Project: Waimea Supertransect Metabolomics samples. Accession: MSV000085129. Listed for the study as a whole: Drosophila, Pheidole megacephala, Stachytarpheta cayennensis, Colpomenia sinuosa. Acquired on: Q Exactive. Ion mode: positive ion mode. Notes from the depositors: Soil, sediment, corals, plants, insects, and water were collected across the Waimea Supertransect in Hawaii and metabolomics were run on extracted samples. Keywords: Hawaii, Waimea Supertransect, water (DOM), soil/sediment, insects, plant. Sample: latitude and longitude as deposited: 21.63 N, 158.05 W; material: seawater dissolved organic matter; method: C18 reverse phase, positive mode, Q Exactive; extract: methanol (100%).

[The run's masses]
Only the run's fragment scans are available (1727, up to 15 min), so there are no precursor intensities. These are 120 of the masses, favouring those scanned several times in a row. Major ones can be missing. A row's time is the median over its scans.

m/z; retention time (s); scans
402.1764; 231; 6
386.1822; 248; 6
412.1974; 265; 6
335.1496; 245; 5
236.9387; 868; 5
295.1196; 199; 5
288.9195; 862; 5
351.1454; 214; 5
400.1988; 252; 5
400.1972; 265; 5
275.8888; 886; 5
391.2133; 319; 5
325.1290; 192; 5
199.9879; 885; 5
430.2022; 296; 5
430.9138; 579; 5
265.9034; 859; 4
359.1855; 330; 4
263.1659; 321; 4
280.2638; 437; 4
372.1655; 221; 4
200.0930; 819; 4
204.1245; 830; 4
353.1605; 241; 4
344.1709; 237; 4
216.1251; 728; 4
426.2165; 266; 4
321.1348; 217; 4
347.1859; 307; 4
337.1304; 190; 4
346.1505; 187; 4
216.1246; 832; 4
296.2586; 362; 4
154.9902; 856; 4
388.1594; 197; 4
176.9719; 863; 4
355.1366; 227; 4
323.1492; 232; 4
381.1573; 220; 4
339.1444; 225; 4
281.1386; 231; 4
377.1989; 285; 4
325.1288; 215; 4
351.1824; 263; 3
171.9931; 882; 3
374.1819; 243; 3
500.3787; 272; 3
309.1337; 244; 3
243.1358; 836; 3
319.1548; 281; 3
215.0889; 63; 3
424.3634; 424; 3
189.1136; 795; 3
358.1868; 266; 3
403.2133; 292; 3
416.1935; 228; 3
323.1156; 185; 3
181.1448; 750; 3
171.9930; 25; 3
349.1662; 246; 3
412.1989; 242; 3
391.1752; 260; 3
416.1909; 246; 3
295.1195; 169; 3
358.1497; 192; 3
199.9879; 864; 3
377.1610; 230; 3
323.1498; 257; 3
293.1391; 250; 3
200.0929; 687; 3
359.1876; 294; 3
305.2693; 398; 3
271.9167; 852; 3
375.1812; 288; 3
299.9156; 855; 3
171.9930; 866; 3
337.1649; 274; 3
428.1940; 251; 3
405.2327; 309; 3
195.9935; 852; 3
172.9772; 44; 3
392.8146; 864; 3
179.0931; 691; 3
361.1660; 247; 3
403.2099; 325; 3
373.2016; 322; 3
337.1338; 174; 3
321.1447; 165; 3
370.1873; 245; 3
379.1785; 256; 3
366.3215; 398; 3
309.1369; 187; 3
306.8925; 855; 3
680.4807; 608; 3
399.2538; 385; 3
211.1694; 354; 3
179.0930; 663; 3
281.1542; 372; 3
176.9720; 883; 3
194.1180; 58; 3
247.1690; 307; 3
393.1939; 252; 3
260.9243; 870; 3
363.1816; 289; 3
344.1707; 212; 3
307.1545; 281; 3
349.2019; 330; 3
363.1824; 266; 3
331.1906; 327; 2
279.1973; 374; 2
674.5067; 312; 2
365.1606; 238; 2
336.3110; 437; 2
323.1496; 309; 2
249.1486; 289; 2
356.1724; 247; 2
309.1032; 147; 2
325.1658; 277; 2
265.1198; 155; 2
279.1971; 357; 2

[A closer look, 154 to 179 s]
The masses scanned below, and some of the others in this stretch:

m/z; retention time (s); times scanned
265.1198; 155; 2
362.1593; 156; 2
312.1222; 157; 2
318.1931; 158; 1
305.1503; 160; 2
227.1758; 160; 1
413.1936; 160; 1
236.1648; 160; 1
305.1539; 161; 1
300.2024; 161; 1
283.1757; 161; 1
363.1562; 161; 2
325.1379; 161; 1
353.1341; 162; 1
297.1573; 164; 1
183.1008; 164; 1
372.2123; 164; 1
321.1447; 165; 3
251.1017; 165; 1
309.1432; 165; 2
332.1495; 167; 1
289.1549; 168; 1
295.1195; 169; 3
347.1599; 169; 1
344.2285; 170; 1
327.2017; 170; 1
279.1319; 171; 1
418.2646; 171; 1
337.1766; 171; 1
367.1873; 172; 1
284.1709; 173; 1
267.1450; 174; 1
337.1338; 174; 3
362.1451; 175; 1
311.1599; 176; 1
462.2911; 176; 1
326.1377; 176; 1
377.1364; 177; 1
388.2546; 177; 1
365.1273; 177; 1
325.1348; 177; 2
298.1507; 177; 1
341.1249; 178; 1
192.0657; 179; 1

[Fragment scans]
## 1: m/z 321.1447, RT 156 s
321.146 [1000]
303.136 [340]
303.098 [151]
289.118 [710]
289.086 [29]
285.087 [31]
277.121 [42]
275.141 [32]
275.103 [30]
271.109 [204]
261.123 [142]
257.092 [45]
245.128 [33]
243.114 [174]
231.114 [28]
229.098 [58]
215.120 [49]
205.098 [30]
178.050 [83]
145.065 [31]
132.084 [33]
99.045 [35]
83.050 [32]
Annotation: Ion C16H21N2O5+, likely [M+H]+ of C16H20N2O5; structure open. Estimated probability 0.72.

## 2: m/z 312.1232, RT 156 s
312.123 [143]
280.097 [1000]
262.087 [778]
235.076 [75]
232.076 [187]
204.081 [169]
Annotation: Assigned ions: 280.097 C17H14NO3+, 262.087 C17H12NO2+, 235.076 C16H11O2+, 232.076 C16H10NO+, 204.081 C15H10N+. The ion is C18H18NO4+. Estimated probability 1.00.

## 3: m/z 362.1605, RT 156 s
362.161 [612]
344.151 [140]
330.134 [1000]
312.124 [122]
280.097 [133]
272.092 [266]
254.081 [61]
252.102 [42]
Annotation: Assigned product ions: 344.151 C19H22NO5+, 330.134 C18H20NO5+, 280.097 C17H14NO3+, 272.092 C15H14NO4+. Ion C19H24NO6+, likely [M+H]+ of C19H23NO6; structure open. Estimated probability 0.91.

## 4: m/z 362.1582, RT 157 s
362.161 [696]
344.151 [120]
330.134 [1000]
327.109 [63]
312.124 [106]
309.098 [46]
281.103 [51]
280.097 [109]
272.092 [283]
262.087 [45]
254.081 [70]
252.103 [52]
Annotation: Assigned product ions: 344.151 C19H22NO5+, 330.134 C18H20NO5+, 272.092 C15H14NO4+. Ion C19H24NO6+, likely [M+H]+ of C19H23NO6; structure open. Estimated probability 0.90.

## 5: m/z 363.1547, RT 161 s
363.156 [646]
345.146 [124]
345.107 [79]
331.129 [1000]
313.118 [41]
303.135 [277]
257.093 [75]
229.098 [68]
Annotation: Fragments: 331.129 C17H19N2O5+, 303.135 C16H19N2O4+. Ion C18H23N2O6+, likely [M+H]+ of C18H22N2O6; structure open. Estimated probability 0.95.

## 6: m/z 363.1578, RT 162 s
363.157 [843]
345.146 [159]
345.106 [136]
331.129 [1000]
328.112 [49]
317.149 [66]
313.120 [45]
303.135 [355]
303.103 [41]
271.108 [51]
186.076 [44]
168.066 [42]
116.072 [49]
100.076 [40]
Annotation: Assigned product ions: 345.146 C18H21N2O5+, 331.129 C17H19N2O5+, 317.149 C17H21N2O4+, 303.135 C16H19N2O4+, 271.108 C15H15N2O3+, 116.072 C5H10NO2+. Ion C18H23N2O6+, likely [M+H]+ of C18H22N2O6; structure open. Estimated probability 0.94.

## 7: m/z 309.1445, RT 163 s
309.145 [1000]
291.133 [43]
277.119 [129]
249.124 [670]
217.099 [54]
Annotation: Fragments: 277.119 C14H17N2O4+, 249.124 C13H17N2O3+. Ion C15H21N2O5+, likely [M+H]+ of C15H20N2O5; structure open. Estimated probability 0.74.

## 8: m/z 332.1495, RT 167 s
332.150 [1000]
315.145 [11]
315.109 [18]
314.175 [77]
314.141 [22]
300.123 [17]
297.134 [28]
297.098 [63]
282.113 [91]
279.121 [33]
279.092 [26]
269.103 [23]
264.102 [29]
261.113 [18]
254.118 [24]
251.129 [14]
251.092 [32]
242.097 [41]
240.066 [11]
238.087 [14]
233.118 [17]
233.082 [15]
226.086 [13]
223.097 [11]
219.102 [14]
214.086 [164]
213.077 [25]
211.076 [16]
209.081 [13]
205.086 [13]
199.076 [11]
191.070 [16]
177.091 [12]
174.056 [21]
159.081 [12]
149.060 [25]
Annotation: Peaks explained: 282.113 C17H16NO3+, 251.092 C13H15O5+, 242.097 C18H12N+, 214.086 C13H12NO2+. Ion C18H22NO5+, likely [M+H]+ of C18H21NO5; structure open. Estimated probability 0.99.

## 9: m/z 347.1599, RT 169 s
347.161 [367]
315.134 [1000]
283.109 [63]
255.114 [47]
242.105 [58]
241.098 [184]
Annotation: Mass differences fit CH4O to 315.134. [M+H]+ of C18H22N2O5; a weak lead is COc1cc(-c2nc3c(n2O)C(=O)CC(C)(C)C3)cc(OC)c1OC or something close to it. Estimated probability 0.52.

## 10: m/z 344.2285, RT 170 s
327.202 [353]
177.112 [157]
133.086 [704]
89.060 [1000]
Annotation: [M+NH4]+ of C14H30O8: heptaethylene glycol, OCCOCCOCCOCCOCCOCCOCCO. Estimated probability 0.96. Class: Organooxygen compounds.
Ranked candidates for C14H30O8 [M+NH4]+: heptaethylene glycol, OCCOCCOCCOCCOCCOCCOCCO 96%; not listed 4%

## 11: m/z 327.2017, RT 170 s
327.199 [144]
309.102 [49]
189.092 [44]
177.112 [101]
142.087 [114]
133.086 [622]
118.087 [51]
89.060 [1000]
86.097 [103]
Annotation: Appears at about the same time as scan 10, and the two masses fit one molecule, C14H30O8, as [M+NH4]+ there and [M+H]+ here. Without that clue: Fragments with one fitting formula: 118.087 C5H12NO2+, 89.060 C4H9O2+, 86.097 C5H12N+. Formula: undetermined. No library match.

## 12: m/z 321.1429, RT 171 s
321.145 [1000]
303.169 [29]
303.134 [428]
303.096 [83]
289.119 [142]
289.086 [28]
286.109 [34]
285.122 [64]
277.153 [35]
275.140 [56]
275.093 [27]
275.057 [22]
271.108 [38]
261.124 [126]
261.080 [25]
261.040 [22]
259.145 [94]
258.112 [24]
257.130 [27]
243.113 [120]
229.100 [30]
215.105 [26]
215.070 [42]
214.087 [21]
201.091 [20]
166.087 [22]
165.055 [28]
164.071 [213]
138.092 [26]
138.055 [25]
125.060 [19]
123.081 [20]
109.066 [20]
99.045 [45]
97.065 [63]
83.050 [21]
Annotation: Reads as metal adduct ion. Estimated probability 0.51.

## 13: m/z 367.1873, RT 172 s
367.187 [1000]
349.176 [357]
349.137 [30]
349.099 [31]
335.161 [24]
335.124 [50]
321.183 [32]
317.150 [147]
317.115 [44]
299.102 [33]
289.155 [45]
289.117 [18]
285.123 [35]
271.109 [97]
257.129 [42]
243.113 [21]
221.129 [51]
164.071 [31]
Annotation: Mass differences fit C6H10O4 to 221.129. Fragment formulas: 349.176 C18H25N2O5+, 317.150 C17H21N2O4+. Ion formula probably C18H27N2O6+. Estimated probability 0.74.

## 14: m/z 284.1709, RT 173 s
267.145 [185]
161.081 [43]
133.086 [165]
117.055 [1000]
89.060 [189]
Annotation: Mass differences fit NH3 to 267.145. Fragments: 267.145 C11H23O7+, 133.086 C6H13O3+, 117.055 C5H9O3+, 89.060 C4H9O2+. [M+NH4]+ of C11H22O7; best candidate, uncertain: COC(=O)COCCOCCOCCOCCO. Estimated probability 0.69. Class: Carboxylic acids and derivatives.
Ranked candidates for C11H22O7 [M+NH4]+: COC(=O)COCCOCCOCCOCCO 69%; not listed 31%

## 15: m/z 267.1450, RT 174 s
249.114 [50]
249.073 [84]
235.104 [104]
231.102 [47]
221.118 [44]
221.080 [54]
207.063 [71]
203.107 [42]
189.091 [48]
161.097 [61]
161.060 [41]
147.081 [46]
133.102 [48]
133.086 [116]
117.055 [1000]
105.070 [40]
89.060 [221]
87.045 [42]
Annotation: Comes out with scan 14, and together they fit one molecule, C11H22O7, as [M+NH4]+ there and [M+H]+ here. The ion is then C11H23O7+.

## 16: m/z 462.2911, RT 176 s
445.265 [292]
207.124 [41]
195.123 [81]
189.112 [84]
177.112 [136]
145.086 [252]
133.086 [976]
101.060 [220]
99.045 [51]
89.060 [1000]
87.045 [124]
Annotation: Ion C19H44NO11+, likely [M+NH4]+ of C19H40O11; structure open. Estimated probability 0.98.

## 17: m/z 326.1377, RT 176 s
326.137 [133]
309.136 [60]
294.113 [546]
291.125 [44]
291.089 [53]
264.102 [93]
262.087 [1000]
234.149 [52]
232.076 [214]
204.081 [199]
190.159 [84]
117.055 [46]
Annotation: Mass differences fit CH4O to 294.113. Formula candidates: C19H20NO4+, score 0.41. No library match.

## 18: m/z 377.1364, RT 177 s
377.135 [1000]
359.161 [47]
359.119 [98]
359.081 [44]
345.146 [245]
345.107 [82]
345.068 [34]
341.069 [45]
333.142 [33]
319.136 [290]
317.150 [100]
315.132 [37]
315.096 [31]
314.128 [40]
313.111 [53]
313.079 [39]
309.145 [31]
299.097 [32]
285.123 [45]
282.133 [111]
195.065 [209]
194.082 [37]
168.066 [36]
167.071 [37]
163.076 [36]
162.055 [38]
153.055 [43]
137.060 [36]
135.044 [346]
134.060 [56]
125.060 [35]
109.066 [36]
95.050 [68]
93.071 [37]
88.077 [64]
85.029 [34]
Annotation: Fragments: 195.065 C10H11O4+, 167.071 C9H11O3+, 153.055 C8H9O3+, 135.044 C8H7O2+, 95.050 C6H7O+, 93.071 C7H9+. Ion formula probably C21H22NaO5+.

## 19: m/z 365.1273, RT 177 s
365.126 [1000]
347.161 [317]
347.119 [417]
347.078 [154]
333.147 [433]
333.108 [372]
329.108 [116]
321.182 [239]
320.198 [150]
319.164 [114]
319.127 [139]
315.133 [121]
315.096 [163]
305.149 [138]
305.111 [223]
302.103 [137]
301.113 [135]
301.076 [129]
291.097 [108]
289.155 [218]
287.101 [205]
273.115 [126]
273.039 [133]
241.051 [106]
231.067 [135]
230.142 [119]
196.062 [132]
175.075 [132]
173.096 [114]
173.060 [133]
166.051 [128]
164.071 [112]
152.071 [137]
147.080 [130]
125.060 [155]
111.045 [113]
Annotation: Mass differences fit H2O to 347.119, 2 H2O to 329.108, CH2O2 + H2O to 301.113. Fragments: 289.155 C16H21N2O3+, 152.071 C8H10NO2+, 125.060 C7H9O2+. Ion C18H22ClN2O4+, likely [M+H]+ of C18H21ClN2O4; structure open.

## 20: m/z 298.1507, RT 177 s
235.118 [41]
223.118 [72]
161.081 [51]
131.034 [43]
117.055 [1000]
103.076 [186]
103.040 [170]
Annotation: [M+NH4]+ of C11H20O8; best candidate, uncertain: COC(=O)COCCOCCOCCOCC(=O)O. Estimated probability 0.57. Class: Carboxylic acids and derivatives.
Ranked candidates for C11H20O8 [M+NH4]+: COC(=O)COCCOCCOCCOCC(=O)O 57%; not listed 43%

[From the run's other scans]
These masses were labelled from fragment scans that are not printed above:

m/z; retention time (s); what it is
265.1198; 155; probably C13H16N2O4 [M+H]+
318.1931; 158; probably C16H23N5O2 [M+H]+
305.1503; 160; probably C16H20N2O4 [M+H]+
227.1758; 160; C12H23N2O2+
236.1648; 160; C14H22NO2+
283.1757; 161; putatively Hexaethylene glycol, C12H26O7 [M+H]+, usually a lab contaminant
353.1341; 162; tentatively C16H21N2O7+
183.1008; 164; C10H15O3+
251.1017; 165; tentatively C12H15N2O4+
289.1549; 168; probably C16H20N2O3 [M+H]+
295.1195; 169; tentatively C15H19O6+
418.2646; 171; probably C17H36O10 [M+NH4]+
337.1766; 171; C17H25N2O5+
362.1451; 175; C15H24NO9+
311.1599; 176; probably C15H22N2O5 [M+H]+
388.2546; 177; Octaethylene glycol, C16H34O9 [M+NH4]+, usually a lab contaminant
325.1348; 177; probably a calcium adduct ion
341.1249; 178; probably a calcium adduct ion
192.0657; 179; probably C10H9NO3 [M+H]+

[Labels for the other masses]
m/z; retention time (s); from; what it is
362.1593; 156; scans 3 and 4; probably C19H23NO6 [M+H]+
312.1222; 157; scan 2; C18H18NO4+
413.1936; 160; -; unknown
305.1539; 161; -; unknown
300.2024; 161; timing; probably [M+NH4]+ of the molecule that gives 283.1757 (putatively Hexaethylene glycol), usually a lab contaminant
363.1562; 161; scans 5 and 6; probably C18H22N2O6 [M+H]+
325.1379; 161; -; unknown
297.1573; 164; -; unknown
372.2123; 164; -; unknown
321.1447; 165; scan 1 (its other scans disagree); probably C16H20N2O5 [M+H]+
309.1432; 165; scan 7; probably C15H20N2O5 [M+H]+
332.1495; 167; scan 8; probably C18H21NO5 [M+H]+
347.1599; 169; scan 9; tentatively COc1cc(-c2nc3c(n2O)C(=O)CC(C)(C)C3)cc(OC)c1OC or an isomer, C18H22N2O5 [M+H]+
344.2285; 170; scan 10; heptaethylene glycol, C14H30O8 [M+NH4]+, usually a lab contaminant
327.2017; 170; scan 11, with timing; probably [M+H]+ of the molecule that gives 344.2285 (heptaethylene glycol), usually a lab contaminant
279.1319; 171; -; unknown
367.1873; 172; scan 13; tentatively C18H27N2O6+
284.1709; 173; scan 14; tentatively COC(=O)COCCOCCOCCOCCO, C11H22O7 [M+NH4]+, usually a lab contaminant
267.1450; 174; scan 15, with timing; probably [M+H]+ of the molecule that gives 284.1709 (tentatively COC(=O)COCCOCCOCCOCCO), usually a lab contaminant
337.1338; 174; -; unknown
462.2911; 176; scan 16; probably C19H40O11 [M+NH4]+
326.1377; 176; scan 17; unknown
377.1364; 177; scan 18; tentatively C21H22NaO5+
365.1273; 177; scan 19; probably C18H21ClN2O4 [M+H]+
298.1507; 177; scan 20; tentatively COC(=O)COCCOCCOCCOCC(=O)O, C11H20O8 [M+NH4]+, usually a lab contaminant

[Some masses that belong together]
- At 161 s, 2 masses probably come from one molecule, putatively Hexaethylene glycol (C12H26O7), usually a lab contaminant: 283.1757 [M+H]+ and 300.2024 [M+NH4]+.
- At 170 s, 2 masses probably come from one molecule, heptaethylene glycol (C14H30O8), usually a lab contaminant: 344.2285 [M+NH4]+ and 327.2017 [M+H]+.
- At 173 s, 2 masses probably come from one molecule, tentatively COC(=O)COCCOCCOCCOCCO (C11H22O7), usually a lab contaminant: 284.1709 [M+NH4]+ and 267.1450 [M+H]+.